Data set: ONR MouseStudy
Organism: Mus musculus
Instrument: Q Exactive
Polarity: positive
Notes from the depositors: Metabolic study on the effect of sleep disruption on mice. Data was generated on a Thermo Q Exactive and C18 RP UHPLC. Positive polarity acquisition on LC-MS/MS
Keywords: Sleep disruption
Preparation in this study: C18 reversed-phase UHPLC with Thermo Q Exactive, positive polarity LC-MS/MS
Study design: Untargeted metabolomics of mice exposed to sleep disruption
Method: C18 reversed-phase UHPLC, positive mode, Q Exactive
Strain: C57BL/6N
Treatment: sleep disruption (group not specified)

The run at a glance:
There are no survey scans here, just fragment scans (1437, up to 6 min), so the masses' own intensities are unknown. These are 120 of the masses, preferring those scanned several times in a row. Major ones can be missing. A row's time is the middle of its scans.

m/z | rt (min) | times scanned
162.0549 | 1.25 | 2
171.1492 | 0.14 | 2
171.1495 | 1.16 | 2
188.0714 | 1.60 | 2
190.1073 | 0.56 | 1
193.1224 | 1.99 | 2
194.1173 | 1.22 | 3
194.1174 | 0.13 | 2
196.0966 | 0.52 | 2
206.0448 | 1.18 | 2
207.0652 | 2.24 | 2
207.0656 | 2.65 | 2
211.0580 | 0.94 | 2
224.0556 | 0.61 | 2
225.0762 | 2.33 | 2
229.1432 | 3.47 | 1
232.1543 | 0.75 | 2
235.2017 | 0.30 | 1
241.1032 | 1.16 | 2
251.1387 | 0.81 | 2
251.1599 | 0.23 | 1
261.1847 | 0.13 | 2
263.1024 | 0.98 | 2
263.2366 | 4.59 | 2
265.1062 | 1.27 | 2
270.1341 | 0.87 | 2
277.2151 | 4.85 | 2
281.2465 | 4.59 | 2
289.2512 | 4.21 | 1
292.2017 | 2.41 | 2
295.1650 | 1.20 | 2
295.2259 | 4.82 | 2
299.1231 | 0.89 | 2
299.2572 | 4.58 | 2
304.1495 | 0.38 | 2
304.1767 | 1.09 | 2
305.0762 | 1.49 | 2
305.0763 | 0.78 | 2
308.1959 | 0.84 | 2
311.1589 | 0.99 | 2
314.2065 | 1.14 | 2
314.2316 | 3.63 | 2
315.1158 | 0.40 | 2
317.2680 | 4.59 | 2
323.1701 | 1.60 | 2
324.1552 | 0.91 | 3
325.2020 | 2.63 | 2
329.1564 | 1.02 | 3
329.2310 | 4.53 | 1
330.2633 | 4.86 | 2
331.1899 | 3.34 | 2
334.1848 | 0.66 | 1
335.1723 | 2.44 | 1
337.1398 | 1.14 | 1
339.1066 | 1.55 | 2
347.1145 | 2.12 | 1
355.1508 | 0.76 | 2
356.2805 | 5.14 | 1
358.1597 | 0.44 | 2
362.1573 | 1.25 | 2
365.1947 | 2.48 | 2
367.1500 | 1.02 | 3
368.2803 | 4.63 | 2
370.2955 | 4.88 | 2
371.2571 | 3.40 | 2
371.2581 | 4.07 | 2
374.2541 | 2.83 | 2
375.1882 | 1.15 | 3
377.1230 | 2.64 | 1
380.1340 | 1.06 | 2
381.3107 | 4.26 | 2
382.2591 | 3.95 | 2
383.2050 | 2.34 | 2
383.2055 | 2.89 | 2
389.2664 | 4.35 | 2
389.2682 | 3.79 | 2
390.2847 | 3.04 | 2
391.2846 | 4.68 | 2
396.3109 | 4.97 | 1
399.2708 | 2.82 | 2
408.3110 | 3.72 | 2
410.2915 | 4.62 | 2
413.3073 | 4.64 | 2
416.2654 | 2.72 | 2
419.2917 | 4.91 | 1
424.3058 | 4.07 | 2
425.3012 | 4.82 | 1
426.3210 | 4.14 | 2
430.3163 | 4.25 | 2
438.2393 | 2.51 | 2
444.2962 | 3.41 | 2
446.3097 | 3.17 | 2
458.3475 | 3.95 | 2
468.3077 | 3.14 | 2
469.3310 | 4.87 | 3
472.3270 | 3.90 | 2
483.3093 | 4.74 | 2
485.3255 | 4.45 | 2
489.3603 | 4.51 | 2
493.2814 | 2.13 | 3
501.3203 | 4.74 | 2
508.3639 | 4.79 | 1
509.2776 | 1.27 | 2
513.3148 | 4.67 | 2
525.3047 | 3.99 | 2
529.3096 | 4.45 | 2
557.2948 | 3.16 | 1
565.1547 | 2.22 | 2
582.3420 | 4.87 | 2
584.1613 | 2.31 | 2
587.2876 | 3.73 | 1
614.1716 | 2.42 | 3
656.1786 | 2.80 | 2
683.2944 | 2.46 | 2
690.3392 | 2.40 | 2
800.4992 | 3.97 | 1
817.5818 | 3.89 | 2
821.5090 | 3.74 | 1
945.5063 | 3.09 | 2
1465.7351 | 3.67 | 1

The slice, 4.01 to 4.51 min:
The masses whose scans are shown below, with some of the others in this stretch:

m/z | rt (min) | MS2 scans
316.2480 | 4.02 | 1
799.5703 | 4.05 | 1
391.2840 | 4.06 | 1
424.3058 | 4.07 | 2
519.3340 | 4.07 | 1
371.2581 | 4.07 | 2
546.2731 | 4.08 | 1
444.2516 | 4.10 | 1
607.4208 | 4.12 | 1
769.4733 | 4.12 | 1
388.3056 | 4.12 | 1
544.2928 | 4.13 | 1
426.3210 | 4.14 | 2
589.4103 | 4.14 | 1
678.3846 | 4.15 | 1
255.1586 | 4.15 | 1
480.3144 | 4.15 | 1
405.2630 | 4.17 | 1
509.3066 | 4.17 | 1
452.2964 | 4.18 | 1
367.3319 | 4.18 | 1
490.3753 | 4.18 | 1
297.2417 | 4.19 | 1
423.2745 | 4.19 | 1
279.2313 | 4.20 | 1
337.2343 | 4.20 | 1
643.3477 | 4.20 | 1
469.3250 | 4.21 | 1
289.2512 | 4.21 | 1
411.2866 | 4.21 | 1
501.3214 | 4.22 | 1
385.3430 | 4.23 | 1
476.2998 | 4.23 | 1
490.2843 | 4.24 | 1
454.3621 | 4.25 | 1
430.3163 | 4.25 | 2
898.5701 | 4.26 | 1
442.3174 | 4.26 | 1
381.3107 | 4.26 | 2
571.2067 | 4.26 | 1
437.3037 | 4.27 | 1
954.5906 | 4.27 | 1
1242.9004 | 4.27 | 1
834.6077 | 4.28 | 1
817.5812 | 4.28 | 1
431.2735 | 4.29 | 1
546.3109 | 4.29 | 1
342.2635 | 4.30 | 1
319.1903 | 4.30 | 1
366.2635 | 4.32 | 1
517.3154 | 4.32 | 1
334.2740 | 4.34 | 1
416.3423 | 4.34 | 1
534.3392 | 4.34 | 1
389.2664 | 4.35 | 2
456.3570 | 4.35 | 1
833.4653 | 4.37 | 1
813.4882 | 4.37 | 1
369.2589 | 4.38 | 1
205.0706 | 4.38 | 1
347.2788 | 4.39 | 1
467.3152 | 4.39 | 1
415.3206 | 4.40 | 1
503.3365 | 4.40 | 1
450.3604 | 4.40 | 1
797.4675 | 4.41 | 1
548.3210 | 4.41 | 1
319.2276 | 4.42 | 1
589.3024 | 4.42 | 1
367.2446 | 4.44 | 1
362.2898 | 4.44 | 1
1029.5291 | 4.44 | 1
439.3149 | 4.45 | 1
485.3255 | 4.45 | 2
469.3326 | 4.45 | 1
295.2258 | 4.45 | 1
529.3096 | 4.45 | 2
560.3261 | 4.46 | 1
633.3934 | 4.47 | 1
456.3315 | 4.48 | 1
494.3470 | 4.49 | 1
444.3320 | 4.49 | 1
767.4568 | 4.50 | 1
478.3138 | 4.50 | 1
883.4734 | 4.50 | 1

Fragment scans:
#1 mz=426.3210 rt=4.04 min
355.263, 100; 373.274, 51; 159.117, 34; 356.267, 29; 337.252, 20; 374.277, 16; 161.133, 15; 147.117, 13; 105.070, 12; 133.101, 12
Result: Tentative: cholic acid (C24H40O5, [M+NH4]+), CC(CCC(=O)O)C1CCC2C3C(O)CC4CC(O)CCC4(C)C3CC(O)C12C, or a close isomer. Compound class: Lipids and lipid-like molecules / Steroids and steroid derivatives.
Annotated peaks: 373.274 = C24H37O3+ loss of 2 H2O + NH3; 355.263 = C24H35O2+; 337.252 = C24H33O+; 161.133 = C12H17+; 159.117 = C12H15+; 147.117 = C11H15+; 133.101 = C10H13+; 105.070 = C8H9+

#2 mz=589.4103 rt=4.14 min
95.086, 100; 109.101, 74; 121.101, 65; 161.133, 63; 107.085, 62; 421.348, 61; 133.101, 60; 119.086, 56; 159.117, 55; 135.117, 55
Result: Low-mass fragments fit 161.133 C12H17+, 159.117 C12H15+, 135.117 C10H15+, 133.101 C10H13+, 119.086 C9H11+, 109.101 C8H13+, 107.085 C8H11+, 95.086 C7H11+. No formula scored well. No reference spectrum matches.

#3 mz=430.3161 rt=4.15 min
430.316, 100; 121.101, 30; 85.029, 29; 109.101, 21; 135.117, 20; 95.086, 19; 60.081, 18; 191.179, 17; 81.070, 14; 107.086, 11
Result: Lipid: CAR 16:1;O2 (C23H43NO6, [M+H]+).
Annotated peaks: 430.316 = C23H44NO6+ (precursor); 191.179 = C14H23+; 135.117 = C10H15+; 109.101 = C8H13+; 107.086 = C8H11+; 95.086 = C7H11+; 85.029 = C4H5O2+; 81.070 = C6H9+; 60.081 = C3H10N+

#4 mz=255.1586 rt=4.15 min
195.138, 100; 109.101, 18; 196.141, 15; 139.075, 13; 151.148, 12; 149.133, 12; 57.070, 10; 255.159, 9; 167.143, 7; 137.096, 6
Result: Ion C14H23O4+, likely [M+H]+ of C14H22O4; structure open. (p = 0.90).
Annotated peaks: 255.159 = C14H23O4+ (precursor); 195.138 = C12H19O2+ loss of C2H4O2; 167.143 = C11H19O+ loss of C3H4O3; 151.148 = C11H19+; 149.133 = C11H17+; 139.075 = C8H11O2+; 137.096 = C9H13O+; 109.101 = C8H13+; 57.070 = C4H9+

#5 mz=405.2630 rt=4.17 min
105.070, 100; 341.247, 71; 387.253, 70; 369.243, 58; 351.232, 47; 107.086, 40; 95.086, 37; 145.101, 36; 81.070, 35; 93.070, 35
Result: Composition C24H37O5+; not identified further. (p = 1.00). Likely class: Steroids and steroid derivatives.
Annotated peaks: 387.253 = C24H35O4+ loss of H2O; 369.243 = C24H33O3+ loss of 2 H2O; 351.232 = C24H31O2+ loss of 3 H2O; 341.247 = C23H33O2+ loss of CH2O2 + H2O; 145.101 = C11H13+; 107.086 = C8H11+; 105.070 = C8H9+; 95.086 = C7H11+; 93.070 = C7H9+; 81.070 = C6H9+

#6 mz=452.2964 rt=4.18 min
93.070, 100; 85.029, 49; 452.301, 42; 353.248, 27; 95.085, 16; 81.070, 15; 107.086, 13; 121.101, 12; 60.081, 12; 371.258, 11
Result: Elutes with scan 3, and together they fit one molecule, C23H43NO6, as [M+H]+ there and [M+Na]+ here. Without that clue: Low-mass fragments fit 107.086 C8H11+, 95.085 C7H11+, 93.070 C7H9+, 85.029 C4H5O2+, 81.070 C6H9+, 60.081 C3H10N+. Possible markers: 85.029 (the acylcarnitine marker). No formula scored well. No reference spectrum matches.

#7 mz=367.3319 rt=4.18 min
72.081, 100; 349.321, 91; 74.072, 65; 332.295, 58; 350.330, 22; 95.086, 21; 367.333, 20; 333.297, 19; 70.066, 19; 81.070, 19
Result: Ion C22H43N2O2+, likely [M+H]+ of C22H42N2O2; structure open. (p = 0.87).
Annotated peaks: 367.333 = C22H43N2O2+ (precursor); 349.321 = C22H41N2O+ loss of H2O; 332.295 = C22H38NO+ loss of H2O + NH3; 95.086 = C7H11+; 81.070 = C6H9+; 72.081 = C4H10N+; 70.066 = C4H8N+

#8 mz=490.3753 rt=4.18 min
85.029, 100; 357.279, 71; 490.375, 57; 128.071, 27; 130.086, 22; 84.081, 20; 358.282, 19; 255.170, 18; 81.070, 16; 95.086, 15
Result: Low-mass fragments fit 95.086 C7H11+, 85.029 C4H5O2+, 84.081 C5H10N+, 81.070 C6H9+. Possible markers: 84.081 (lysine or pipecolate immonium). Tentative formulas, best first: C26H52NO7+ 0.15. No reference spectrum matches.

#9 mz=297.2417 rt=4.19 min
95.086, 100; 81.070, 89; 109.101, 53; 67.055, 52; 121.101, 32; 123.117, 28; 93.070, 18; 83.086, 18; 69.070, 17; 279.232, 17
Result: A weak lead: FA 18:1;O2, C18H34O4, [M+H-H2O]+. (p = 0.55).
Annotated peaks: 279.232 = C18H31O2+ loss of H2O; 123.117 = C9H15+; 109.101 = C8H13+; 95.086 = C7H11+; 93.070 = C7H9+; 83.086 = C6H11+; 81.070 = C6H9+; 69.070 = C5H9+; 67.055 = C5H7+

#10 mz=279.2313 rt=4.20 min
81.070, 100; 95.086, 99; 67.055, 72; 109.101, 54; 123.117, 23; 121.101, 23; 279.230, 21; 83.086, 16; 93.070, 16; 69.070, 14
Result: Elutes with scan 9, and the two masses fit one molecule, C18H34O4, as [M+H-H2O]+ there and [M+H-2H2O]+ here. So this ion is probably C18H31O2+.
Annotated peaks: 279.230 = C18H31O2+ (precursor); 123.117 = C9H15+; 109.101 = C8H13+; 95.086 = C7H11+; 93.070 = C7H9+; 83.086 = C6H11+; 81.070 = C6H9+; 69.070 = C5H9+; 67.055 = C5H7+

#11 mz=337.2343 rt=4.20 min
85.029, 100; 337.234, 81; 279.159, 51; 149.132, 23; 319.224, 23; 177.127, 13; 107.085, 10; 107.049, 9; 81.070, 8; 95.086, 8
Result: Elutes with scan 9, and together they fit one molecule, C18H34O4, as [M+H-H2O]+ there and [M+Na]+ here. So this ion is probably C18H34NaO4+.
Annotated peaks: 337.234 = C18H34NaO4+ (precursor); 319.224 = C18H32NaO3+ loss of H2O; 177.127 = C12H17O+; 149.132 = C11H17+; 107.085 = C8H11+; 107.049 = C7H7O+; 95.086 = C7H11+; 85.029 = C4H5O2+; 81.070 = C6H9+

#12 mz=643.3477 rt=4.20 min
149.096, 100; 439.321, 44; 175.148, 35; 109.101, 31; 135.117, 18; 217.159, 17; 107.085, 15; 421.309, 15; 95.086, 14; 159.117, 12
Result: Tentative formulas, best first: C36H51O10+ 0.59. Top candidate: [M+H]+ of C36H50O10. If C36H51O10+: assigned ions: 439.321 C29H43O3+, 421.309 C29H41O2+, 217.159 C15H21O+, 175.148 C13H19+, 159.117 C12H15+, 149.096 C10H13O+, 135.117 C10H15+, 109.101 C8H13+, 107.085 C8H11+, 95.086 C7H11+. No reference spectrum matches.

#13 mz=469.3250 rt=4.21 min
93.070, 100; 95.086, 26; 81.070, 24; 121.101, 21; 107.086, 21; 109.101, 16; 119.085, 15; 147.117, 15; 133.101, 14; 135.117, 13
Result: Low-mass fragments fit 147.117 C11H15+, 135.117 C10H15+, 133.101 C10H13+, 119.085 C9H11+, 109.101 C8H13+, 107.086 C8H11+, 95.086 C7H11+, 93.070 C7H9+, 81.070 C6H9+. Tentative formulas, best first: C25H45N2O6+ 0.31. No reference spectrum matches.

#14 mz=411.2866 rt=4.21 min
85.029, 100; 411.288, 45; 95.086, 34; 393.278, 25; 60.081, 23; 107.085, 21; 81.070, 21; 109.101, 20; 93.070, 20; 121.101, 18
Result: Ion formula probably C27H39O3+. (p = 0.78).
Annotated peaks: 411.288 = C27H39O3+ (precursor); 393.278 = C27H37O2+ loss of H2O; 109.101 = C8H13+; 107.085 = C8H11+; 95.086 = C7H11+; 93.070 = C7H9+; 85.029 = C4H5O2+; 81.070 = C6H9+

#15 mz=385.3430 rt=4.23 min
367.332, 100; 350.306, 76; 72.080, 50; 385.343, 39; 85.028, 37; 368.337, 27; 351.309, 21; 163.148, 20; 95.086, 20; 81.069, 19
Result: Ion C22H45N2O3+, likely [M+H]+ of C22H44N2O3; structure open. (p = 0.95).
Annotated peaks: 385.343 = C22H45N2O3+ (precursor); 367.332 = C22H43N2O2+ loss of H2O; 350.306 = C22H40NO2+ loss of H2O + NH3; 163.148 = C12H19+; 95.086 = C7H11+; 85.028 = C4H5O2+; 81.069 = C6H9+; 72.080 = C4H10N+

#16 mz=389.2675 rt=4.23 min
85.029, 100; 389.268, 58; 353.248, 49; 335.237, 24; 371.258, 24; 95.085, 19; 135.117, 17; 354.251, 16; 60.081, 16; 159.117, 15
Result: Composition C24H37O4+; not identified further. (p = 1.00). Likely class: Steroids and steroid derivatives.
Annotated peaks: 389.268 = C24H37O4+ (precursor); 371.258 = C24H35O3+ loss of H2O; 353.248 = C24H33O2+ loss of 2 H2O; 335.237 = C24H31O+ loss of 3 H2O; 159.117 = C12H15+; 135.117 = C10H15+; 95.085 = C7H11+; 85.029 = C4H5O2+

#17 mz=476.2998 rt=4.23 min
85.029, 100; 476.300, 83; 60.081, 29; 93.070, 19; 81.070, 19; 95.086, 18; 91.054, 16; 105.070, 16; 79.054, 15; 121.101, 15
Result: A weak lead: CAR 20:6;O2, C27H41NO6, [M+H]+. (p = 0.70).
Annotated peaks: 476.300 = C27H42NO6+ (precursor); 105.070 = C8H9+; 95.086 = C7H11+; 93.070 = C7H9+; 91.054 = C7H7+; 85.029 = C4H5O2+; 81.070 = C6H9+; 79.054 = C6H7+; 60.081 = C3H10N+

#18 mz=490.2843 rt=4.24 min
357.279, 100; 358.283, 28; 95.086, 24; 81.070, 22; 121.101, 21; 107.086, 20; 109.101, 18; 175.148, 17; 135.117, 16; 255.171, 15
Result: Ion formula probably C24H44NO7S+. (p = 0.80).
Annotated peaks: 175.148 = C13H19+; 135.117 = C10H15+; 109.101 = C8H13+; 107.086 = C8H11+; 95.086 = C7H11+; 81.070 = C6H9+

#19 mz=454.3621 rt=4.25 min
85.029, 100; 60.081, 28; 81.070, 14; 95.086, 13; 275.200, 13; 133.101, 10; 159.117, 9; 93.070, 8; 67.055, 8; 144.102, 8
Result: Low-mass fragments fit 159.117 C12H15+, 133.101 C10H13+, 95.086 C7H11+, 93.070 C7H9+, 85.029 C4H5O2+, 81.070 C6H9+, 67.055 C5H7+, 60.081 C3H10N+. Possible markers: 85.029 (the acylcarnitine marker). Tentative formulas, best first: C25H48N3O4+ 0.11. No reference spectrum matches.

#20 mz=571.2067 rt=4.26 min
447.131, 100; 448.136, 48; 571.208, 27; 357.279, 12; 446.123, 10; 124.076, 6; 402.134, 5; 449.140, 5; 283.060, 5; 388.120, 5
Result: Ion formula probably C32H31N2O8+. This ion alone may not settle the call. (p = 0.57).
Annotated peaks: 571.208 = C32H31N2O8+ (precursor); 447.131 = C25H21NO7+•; 446.123 = C25H20NO7+; 402.134 = C24H20NO5+; 388.120 = C23H18NO5+; 283.060 = C16H11O5+; 124.076 = C7H10NO+

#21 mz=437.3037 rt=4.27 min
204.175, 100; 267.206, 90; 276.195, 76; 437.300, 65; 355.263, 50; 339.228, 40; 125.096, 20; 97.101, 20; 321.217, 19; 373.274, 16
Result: Ion formula probably C24H41N2O5+. (p = 0.64).
Annotated peaks: 437.300 = C24H41N2O5+ (precursor); 339.228 = C18H31N2O4+ loss of C6H10O; 321.217 = C18H29N2O3+; 276.195 = C17H26NO2+; 267.206 = C15H27N2O2+; 204.175 = C14H22N+; 125.096 = C8H13O+; 97.101 = C7H13+

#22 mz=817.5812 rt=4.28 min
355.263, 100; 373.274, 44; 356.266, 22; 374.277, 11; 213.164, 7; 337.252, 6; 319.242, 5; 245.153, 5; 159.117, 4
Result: Composition C48H81O10+; not identified further. (p = 1.00). Likely class: Steroids and steroid derivatives.
Annotated peaks: 373.274 = C24H37O3+; 355.263 = C24H35O2+; 337.252 = C24H33O+; 319.242 = C24H31+; 245.153 = C16H21O2+; 213.164 = C16H21+; 159.117 = C12H15+

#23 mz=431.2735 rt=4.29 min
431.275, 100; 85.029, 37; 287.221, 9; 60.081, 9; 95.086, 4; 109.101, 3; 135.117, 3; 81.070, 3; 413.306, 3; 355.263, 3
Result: Ion C24H40NaO5+, likely [M+Na]+ of C24H40O5; structure open. A better scan would help confirm this. (p = 0.71).
Annotated peaks: 431.275 = C24H40NaO5+ (precursor); 355.263 = C24H35O2+; 287.221 = C16H31O4+; 135.117 = C10H15+; 109.101 = C8H13+; 95.086 = C7H11+; 85.029 = C4H5O2+; 81.070 = C6H9+
Ranked candidates for C24H40O5 [M+Na]+: 0.16 cholic acid, CC(CCC(=O)O)C1CCC2C3C(O)CC4CC(O)CCC4(C)C3CC(O)C12C; 0.04 CC(C(=O)OCCO)C1CCC2C3C(O)CC4CC(O)CCC4(C)C3CCC12C; 0.03 3alpha,11beta,12beta-Trihydroxy-5beta-cholan-24-oic Acid, CC(CCC(=O)O)C1CCC2C3CCC4CC(O)CCC4(C)C3C(O)C(O)C12C; 0.03 6a,12a-Dihydroxylithocholic acid, CC(CCC(=O)O)C1CCC2C3CC(O)C4CC(O)CCC4(C)C3CC(O)C12C; 0.74 none of these

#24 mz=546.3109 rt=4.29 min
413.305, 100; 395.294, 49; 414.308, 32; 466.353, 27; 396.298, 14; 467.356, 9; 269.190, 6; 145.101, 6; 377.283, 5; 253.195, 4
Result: Ion formula probably C27H48NO8S+. A better scan would help confirm this.

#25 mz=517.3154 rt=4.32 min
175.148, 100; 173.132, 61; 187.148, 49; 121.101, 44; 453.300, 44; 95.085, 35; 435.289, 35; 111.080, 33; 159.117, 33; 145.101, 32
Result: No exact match. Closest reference: ilexgeninA, CC1CCC2(C(=O)O)CCC3(C)C(=CCC4C5(C)CCC(O)C(C)(C(=O)O)C5CCC43C)C2C1(C)O ([M+H]+ 503.3367), shifted by +13.9793 (+O -H2). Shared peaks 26, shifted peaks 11. Likely C30H44O7, observed as [M+H]+. Most simply CH2 oxidized to a carbonyl, position undetermined. The scaffold is a hypothesis.
Annotated peaks: 453.300 = C29H41O4+ loss of CH2O2 + H2O; 435.289 = C29H39O3+; 187.148 = C14H19+; 175.148 = C13H19+; 173.132 = C13H17+; 159.117 = C12H15+; 145.101 = C11H13+; 95.085 = C7H11+

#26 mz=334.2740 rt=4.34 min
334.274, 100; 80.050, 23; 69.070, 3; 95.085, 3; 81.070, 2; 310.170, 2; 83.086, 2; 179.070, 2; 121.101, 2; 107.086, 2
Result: [M]+ of C21H36NO2; a weak lead is 16-pyridin-1-ium-1-ylhexadecanoic acid, O=C(O)CCCCCCCCCCCCCCC[n+]1ccccc1 or something close to it. (p = 0.59).
Annotated peaks: 334.274 = C21H36NO2+ (precursor); 107.086 = C8H11+; 95.085 = C7H11+; 83.086 = C6H11+; 81.070 = C6H9+; 80.050 = C5H6N+; 69.070 = C5H9+

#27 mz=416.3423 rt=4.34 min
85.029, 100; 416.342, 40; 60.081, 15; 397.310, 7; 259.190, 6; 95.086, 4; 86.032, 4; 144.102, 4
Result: Low-mass fragments fit 85.029 C4H5O2+, 60.081 C3H10N+. Possible markers: 85.029 (the acylcarnitine marker). No formula scored well. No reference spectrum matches.

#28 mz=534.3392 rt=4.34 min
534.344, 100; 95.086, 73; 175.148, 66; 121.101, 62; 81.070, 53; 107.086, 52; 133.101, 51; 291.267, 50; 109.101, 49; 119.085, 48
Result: Elutes with scan 25, and the two masses fit one molecule, C30H44O7, as [M+H]+ there and [M+NH4]+ here. That would make the ion C30H48NO7+.
Annotated peaks: 534.344 = C30H48NO7+ (precursor); 291.267 = C20H35O+; 175.148 = C13H19+; 133.101 = C10H13+; 119.085 = C9H11+; 109.101 = C8H13+; 107.086 = C8H11+; 95.086 = C7H11+; 81.070 = C6H9+
Ranked candidates for C30H44O7 [M+NH4]+: 0.05 C=C(C)C1CCC2(C(=O)O)CCC3(C(=O)O)C(CCC4C5(C)C(C(=O)O)C(O)C(C)(C)C5CCC43C)C12; 0.05 CC1(C(=O)O)CCC2(C)CCC3(C)C(=CC(=O)C4C(C)(CC(=O)O)C(C(C)(C)C(=O)O)CCC43C)C2C1; 0.90 none of these

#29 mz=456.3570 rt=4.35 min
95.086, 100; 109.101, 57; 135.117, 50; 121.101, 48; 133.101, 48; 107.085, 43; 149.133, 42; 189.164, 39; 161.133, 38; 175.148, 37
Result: Low-mass fragments fit 161.133 C12H17+, 149.133 C11H17+, 135.117 C10H15+, 133.101 C10H13+, 109.101 C8H13+, 107.085 C8H11+, 95.086 C7H11+. Tentative formulas, best first: C28H46N3O2+ 0.25. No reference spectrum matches.

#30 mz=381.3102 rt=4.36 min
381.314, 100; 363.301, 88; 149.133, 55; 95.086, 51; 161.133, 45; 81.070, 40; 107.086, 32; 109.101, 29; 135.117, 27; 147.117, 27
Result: Ion C22H41N2O3+; neutral C22H40N2O3, RDBE 4; structure open.
Annotated peaks: 381.314 = C22H41N2O3+ (precursor); 363.301 = C22H39N2O2+ loss of H2O; 161.133 = C12H17+; 149.133 = C11H17+; 147.117 = C11H15+; 135.117 = C10H15+; 109.101 = C8H13+; 107.086 = C8H11+; 95.086 = C7H11+; 81.070 = C6H9+

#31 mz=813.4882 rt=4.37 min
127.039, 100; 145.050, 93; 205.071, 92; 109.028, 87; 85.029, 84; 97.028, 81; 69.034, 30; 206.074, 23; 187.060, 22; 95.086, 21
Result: Low-mass fragments fit 95.086 C7H11+, 85.029 C4H5O2+, 69.034 C4H5O+. No formula scored well. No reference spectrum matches.

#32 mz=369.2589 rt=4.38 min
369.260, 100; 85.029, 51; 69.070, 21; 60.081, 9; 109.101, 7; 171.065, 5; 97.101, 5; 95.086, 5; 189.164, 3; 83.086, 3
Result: Ion formula probably C19H38NaO5+. (p = 0.54).
Annotated peaks: 369.260 = C19H38NaO5+ (precursor); 189.164 = C14H21+; 109.101 = C8H13+; 97.101 = C7H13+; 95.086 = C7H11+; 85.029 = C4H5O2+; 83.086 = C6H11+; 69.070 = C5H9+

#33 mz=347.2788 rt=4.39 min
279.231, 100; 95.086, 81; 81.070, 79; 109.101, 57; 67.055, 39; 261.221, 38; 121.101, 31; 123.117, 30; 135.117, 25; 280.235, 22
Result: Ion C19H39O5+, likely [M+H]+ of C19H38O5; structure open. (p = 0.98). Likely class: Fatty Acyls.
Annotated peaks: 279.231 = C18H31O2+; 261.221 = C18H29O+; 135.117 = C10H15+; 123.117 = C9H15+; 109.101 = C8H13+; 95.086 = C7H11+; 81.070 = C6H9+; 67.055 = C5H7+
Ranked candidates for C19H38O5 [M+H]+: 0.04 methyl 9,10,18-trihydroxyoctadecanoate, COC(=O)CCCCCCCC(O)C(O)CCCCCCCCO; 0.04 9,18-dihydroxy-10-methoxyoctadecanoic acid, COC(CCCCCCCCO)C(O)CCCCCCCC(=O)O; 0.04 10,18-dihydroxy-9-methoxyoctadecanoic acid, COC(CCCCCCCC(=O)O)C(O)CCCCCCCCO; 0.88 none of these

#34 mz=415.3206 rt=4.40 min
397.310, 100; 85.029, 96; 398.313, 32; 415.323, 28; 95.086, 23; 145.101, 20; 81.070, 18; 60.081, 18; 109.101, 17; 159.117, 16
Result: [M+H-2H2O]+ of C27H46O5; probably trihydroxycholestanoic acid, CC(CCCC(C)C1CCC2C3C(O)CC4CC(O)CCC4(C)C3CC(O)C12C)C(=O)O or a near isomer. (p = 0.81). Likely class: Steroids and steroid derivatives.
Annotated peaks: 415.323 = C27H43O3+ (precursor); 397.310 = C27H41O2+ loss of H2O; 159.117 = C12H15+; 145.101 = C11H13+; 109.101 = C8H13+; 95.086 = C7H11+; 85.029 = C4H5O2+; 81.070 = C6H9+
Ranked candidates for C27H46O5 [M+H-2H2O]+: 0.20 trihydroxycholestanoic acid, CC(CCCC(C)C1CCC2C3C(O)CC4CC(O)CCC4(C)C3CC(O)C12C)C(=O)O; 0.06 CC(CCCC(C)C1CC(O)C2C3C(O)CC4CC(O)CCC4(C)C3CCC12C)C(=O)O; 0.04 CCC1C(O)C2C(CC(O)C3(C)C(C(C)CC(C)C(=O)O)CCC23)C2(C)CCC(O)CC12; 0.70 none of these

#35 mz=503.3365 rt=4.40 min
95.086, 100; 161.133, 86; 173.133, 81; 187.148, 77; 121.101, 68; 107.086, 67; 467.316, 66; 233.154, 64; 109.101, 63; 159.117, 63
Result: Level 3: C30H46O6 | [M+H]+ | ilexgeninA or isomer | CC1CCC2(C(=O)O)CCC3(C)C(=CCC4C5(C)CCC(O)C(C)(C(=O)O)C5CCC43C)C2C1(C)O. Compound class: Prenol lipids.
Annotated peaks: 467.316 = C30H43O4+ loss of 2 H2O; 187.148 = C14H19+; 173.133 = C13H17+; 161.133 = C12H17+; 159.117 = C12H15+; 109.101 = C8H13+; 107.086 = C8H11+; 95.086 = C7H11+

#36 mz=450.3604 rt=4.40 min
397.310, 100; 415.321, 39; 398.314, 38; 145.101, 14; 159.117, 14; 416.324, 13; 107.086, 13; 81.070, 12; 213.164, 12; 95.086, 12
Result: Ion C27H48NO4+, likely [M+NH4]+ of C27H44O4; structure open. (p = 0.90). Likely class: Steroids and steroid derivatives.
Annotated peaks: 415.321 = C27H43O3+ loss of H2O + NH3; 397.310 = C27H41O2+ loss of 2 H2O + NH3; 213.164 = C16H21+; 159.117 = C12H15+; 145.101 = C11H13+; 107.086 = C8H11+; 95.086 = C7H11+; 81.070 = C6H9+
Ranked candidates for C27H44O4 [M+NH4]+: 0.17 3beta,7alpha-Dihydroxy-5-cholestenoate, CC(CCCC(C)C1CCC2C3C(O)C=C4CC(O)CCC4(C)C3CCC12C)C(=O)O; 0.03 CC(CCCC(C)C1CCC2C3=CCC4CC(O)CCC4(C)C3CC(O)C21C)C(=O)O (in silico); 0.80 none of these

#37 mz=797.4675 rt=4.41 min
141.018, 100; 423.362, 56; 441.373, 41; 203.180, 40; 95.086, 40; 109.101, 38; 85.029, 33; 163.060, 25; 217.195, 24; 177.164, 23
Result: [M+H]+ of C42H68O14; a weak lead is Soyasaponin III, CC1(C)CC(O)C2(C)CCC3(C)C(=CCC4C5(C)CCC(OC6OC(C(=O)O)C(O)C(O)C6OC6OC(CO)C(O)C(O)C6O)C(C)(CO)C5CCC43C)C2C1 or something close to it. (p = 0.52).
Annotated peaks: 441.373 = C30H49O2+; 423.362 = C30H47O+; 217.195 = C16H25+; 203.180 = C15H23+; 177.164 = C13H21+; 163.060 = C6H11O5+; 141.018 = C6H5O4+; 109.101 = C8H13+; 95.086 = C7H11+; 85.029 = C4H5O2+
Ranked candidates for C42H68O14 [M+H]+: 0.29 Soyasaponin III, CC1(C)CC(O)C2(C)CCC3(C)C(=CCC4C5(C)CCC(OC6OC(C(=O)O)C(O)C(O)C6OC6OC(CO)C(O)C(O)C6O)C(C)(CO)C5CCC43C)C2C1; 0.71 none of these

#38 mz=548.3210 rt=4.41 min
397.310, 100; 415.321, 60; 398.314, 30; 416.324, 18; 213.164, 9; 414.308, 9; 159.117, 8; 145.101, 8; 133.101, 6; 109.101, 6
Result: Ion C27H50NO8S+, likely [M+NH4]+ of C27H46O8S; structure open.

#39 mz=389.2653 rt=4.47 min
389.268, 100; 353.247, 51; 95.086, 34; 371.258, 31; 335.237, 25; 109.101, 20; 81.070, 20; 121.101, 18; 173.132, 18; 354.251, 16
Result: Composition C24H37O4+; not identified further. (p = 1.00). Likely class: Steroids and steroid derivatives.
Annotated peaks: 389.268 = C24H37O4+ (precursor); 371.258 = C24H35O3+ loss of H2O; 353.247 = C24H33O2+ loss of 2 H2O; 335.237 = C24H31O+ loss of 3 H2O; 173.132 = C13H17+; 109.101 = C8H13+; 95.086 = C7H11+; 81.070 = C6H9+

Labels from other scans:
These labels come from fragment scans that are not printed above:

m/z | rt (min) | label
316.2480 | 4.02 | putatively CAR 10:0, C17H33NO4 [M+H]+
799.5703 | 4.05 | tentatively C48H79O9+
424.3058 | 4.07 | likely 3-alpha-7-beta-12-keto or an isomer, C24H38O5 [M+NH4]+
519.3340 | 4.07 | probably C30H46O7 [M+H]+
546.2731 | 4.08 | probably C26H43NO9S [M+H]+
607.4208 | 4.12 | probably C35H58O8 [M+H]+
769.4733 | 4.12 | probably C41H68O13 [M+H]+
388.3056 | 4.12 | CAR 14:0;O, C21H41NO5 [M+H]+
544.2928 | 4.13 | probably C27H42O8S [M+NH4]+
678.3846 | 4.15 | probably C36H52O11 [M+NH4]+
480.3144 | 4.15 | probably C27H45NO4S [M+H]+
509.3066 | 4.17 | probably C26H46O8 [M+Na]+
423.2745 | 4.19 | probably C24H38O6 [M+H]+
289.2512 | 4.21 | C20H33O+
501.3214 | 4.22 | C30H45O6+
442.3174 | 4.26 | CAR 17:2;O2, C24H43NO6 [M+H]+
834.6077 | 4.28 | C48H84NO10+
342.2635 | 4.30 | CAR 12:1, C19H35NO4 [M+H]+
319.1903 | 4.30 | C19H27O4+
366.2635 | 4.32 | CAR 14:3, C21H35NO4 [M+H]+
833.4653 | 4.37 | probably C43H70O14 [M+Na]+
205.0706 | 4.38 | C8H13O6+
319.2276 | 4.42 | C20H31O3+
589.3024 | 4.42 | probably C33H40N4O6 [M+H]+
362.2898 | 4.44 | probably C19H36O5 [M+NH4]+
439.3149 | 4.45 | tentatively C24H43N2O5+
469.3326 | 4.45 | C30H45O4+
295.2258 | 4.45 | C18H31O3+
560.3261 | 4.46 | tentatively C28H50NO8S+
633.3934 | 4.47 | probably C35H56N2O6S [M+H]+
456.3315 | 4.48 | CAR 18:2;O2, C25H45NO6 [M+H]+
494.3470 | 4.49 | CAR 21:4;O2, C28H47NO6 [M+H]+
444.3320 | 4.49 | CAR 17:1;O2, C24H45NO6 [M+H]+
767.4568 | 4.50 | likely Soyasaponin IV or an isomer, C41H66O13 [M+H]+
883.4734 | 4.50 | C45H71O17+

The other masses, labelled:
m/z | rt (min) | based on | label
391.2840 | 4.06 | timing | probably [M+H-H2O]+ of the molecule that gives 426.3210 (tentatively cholic acid or an isomer)
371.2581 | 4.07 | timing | probably [M+H-2H2O]+ of the molecule that gives 424.3058 (likely 3-alpha-7-beta-12-keto or an isomer)
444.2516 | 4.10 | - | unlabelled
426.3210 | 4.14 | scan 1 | tentatively cholic acid or an isomer, C24H40O5 [M+NH4]+
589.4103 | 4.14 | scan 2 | unlabelled
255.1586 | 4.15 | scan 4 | probably C14H22O4 [M+H]+
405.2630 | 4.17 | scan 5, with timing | probably [M+H-H2O]+ of the molecule that gives 423.2745 (C24H38O6)
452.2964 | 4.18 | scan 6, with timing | probably [M+Na]+ of the molecule that gives 430.3163 (CAR 16:1;O2)
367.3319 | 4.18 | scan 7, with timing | probably [M+H-H2O]+ of the molecule that gives 385.3430 (C22H44N2O3)
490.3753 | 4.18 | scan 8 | unlabelled
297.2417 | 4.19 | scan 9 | tentatively FA 18:1;O2, C18H34O4 [M+H-H2O]+
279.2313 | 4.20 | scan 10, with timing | probably [M+H-2H2O]+ of the molecule that gives 297.2417 (tentatively FA 18:1;O2)
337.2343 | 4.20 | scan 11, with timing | probably [M+Na]+ of the molecule that gives 297.2417 (tentatively FA 18:1;O2)
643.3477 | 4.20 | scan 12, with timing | probably [M+H-H2O]+ of the molecule that gives 678.3846 (C36H52O11)
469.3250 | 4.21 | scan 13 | unlabelled
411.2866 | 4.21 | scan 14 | tentatively C27H39O3+
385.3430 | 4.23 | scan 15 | probably C22H44N2O3 [M+H]+
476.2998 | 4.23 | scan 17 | tentatively CAR 20:6;O2, C27H41NO6 [M+H]+
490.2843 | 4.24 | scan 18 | tentatively C24H44NO7S+
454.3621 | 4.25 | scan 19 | unlabelled
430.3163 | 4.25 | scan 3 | CAR 16:1;O2, C23H43NO6 [M+H]+
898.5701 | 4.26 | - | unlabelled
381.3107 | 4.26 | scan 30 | C22H41N2O3+
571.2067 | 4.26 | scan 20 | tentatively C32H31N2O8+
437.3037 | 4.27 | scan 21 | tentatively C24H41N2O5+
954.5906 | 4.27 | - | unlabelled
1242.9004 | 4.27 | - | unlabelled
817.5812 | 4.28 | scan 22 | C48H81O10+
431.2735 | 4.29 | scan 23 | probably C24H40O5 [M+Na]+
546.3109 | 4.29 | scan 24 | tentatively C27H48NO8S+
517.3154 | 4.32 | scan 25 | probably C30H44O7 [M+H]+
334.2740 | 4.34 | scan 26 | tentatively 16-pyridin-1-ium-1-ylhexadecanoic acid or an isomer, C21H36NO2 [M]+
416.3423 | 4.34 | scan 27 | unlabelled
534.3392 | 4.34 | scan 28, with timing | probably [M+NH4]+ of the molecule that gives 517.3154 (C30H44O7)
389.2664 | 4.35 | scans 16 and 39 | C24H37O4+
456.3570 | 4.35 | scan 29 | unlabelled
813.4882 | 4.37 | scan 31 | unlabelled
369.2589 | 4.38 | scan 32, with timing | probably [M+Na]+ of the molecule that gives 347.2788 (C19H38O5)
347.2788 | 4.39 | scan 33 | probably C19H38O5 [M+H]+
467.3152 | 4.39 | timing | probably [M+H-2H2O]+ of the molecule that gives 503.3365 (tentatively ilexgeninA or an isomer)
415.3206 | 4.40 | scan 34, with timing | likely trihydroxycholestanoic acid or an isomer, C27H46O5 [M+H-2H2O]+, though it may just be [M+H-H2O]+ of the molecule that gives 450.3604 (C27H44O4)
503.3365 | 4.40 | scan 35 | tentatively ilexgeninA or an isomer, C30H46O6 [M+H]+
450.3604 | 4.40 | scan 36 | probably C27H44O4 [M+NH4]+
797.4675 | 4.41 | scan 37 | tentatively Soyasaponin III or an isomer, C42H68O14 [M+H]+
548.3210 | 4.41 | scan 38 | probably C27H46O8S [M+NH4]+
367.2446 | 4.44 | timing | probably [M+Na]+ of the molecule that gives 362.2898 (C19H36O5)
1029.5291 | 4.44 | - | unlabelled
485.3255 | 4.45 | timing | probably [M+H-H2O]+ of the molecule that gives 503.3365 (tentatively ilexgeninA or an isomer)
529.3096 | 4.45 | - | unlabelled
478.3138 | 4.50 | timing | probably [M+Na]+ of the molecule that gives 456.3315 (CAR 18:2;O2)

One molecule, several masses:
- At 4.07 min, 2 masses probably come from one molecule, likely 3-alpha-7-beta-12-keto or an isomer (C24H38O5): 424.3058 [M+NH4]+ and 371.2581 [M+H-2H2O]+.
- At 4.14 min, 2 masses probably come from one molecule, tentatively cholic acid or an isomer (C24H40O5): 426.3210 [M+NH4]+ and 391.2840 [M+H-H2O]+.
- At 4.15 min, 2 masses probably come from one molecule, C36H52O11: 678.3846 [M+NH4]+ and 643.3477 [M+H-H2O]+.
- At 4.19 min, 3 masses probably come from one molecule, tentatively FA 18:1;O2 (C18H34O4): 297.2417 [M+H-H2O]+, 337.2343 [M+Na]+ and 279.2313 [M+H-2H2O]+.
- At 4.19 min, 2 masses probably come from one molecule, C24H38O6: 423.2745 [M+H]+ and 405.2630 [M+H-H2O]+.
- At 4.23 min, 2 masses probably come from one molecule, C22H44N2O3: 385.3430 [M+H]+ and 367.3319 [M+H-H2O]+.
- At 4.25 min, 2 masses probably come from one molecule, CAR 16:1;O2 (C23H43NO6): 430.3163 [M+H]+ and 452.2964 [M+Na]+.
- At 4.32 min, 2 masses probably come from one molecule, C30H44O7: 517.3154 [M+H]+ and 534.3392 [M+NH4]+.
- At 4.39 min, 2 masses probably come from one molecule, C19H38O5: 347.2788 [M+H]+ and 369.2589 [M+Na]+.
- At 4.40 min, 3 masses probably come from one molecule, tentatively ilexgeninA or an isomer (C30H46O6): 503.3365 [M+H]+, 485.3255 [M+H-H2O]+ and 467.3152 [M+H-2H2O]+.
- At 4.44 min, 2 masses probably come from one molecule, C19H36O5: 362.2898 [M+NH4]+ and 367.2446 [M+Na]+.
- At 4.48 min, 2 masses probably come from one molecule, CAR 18:2;O2 (C25H45NO6): 456.3315 [M+H]+ and 478.3138 [M+Na]+.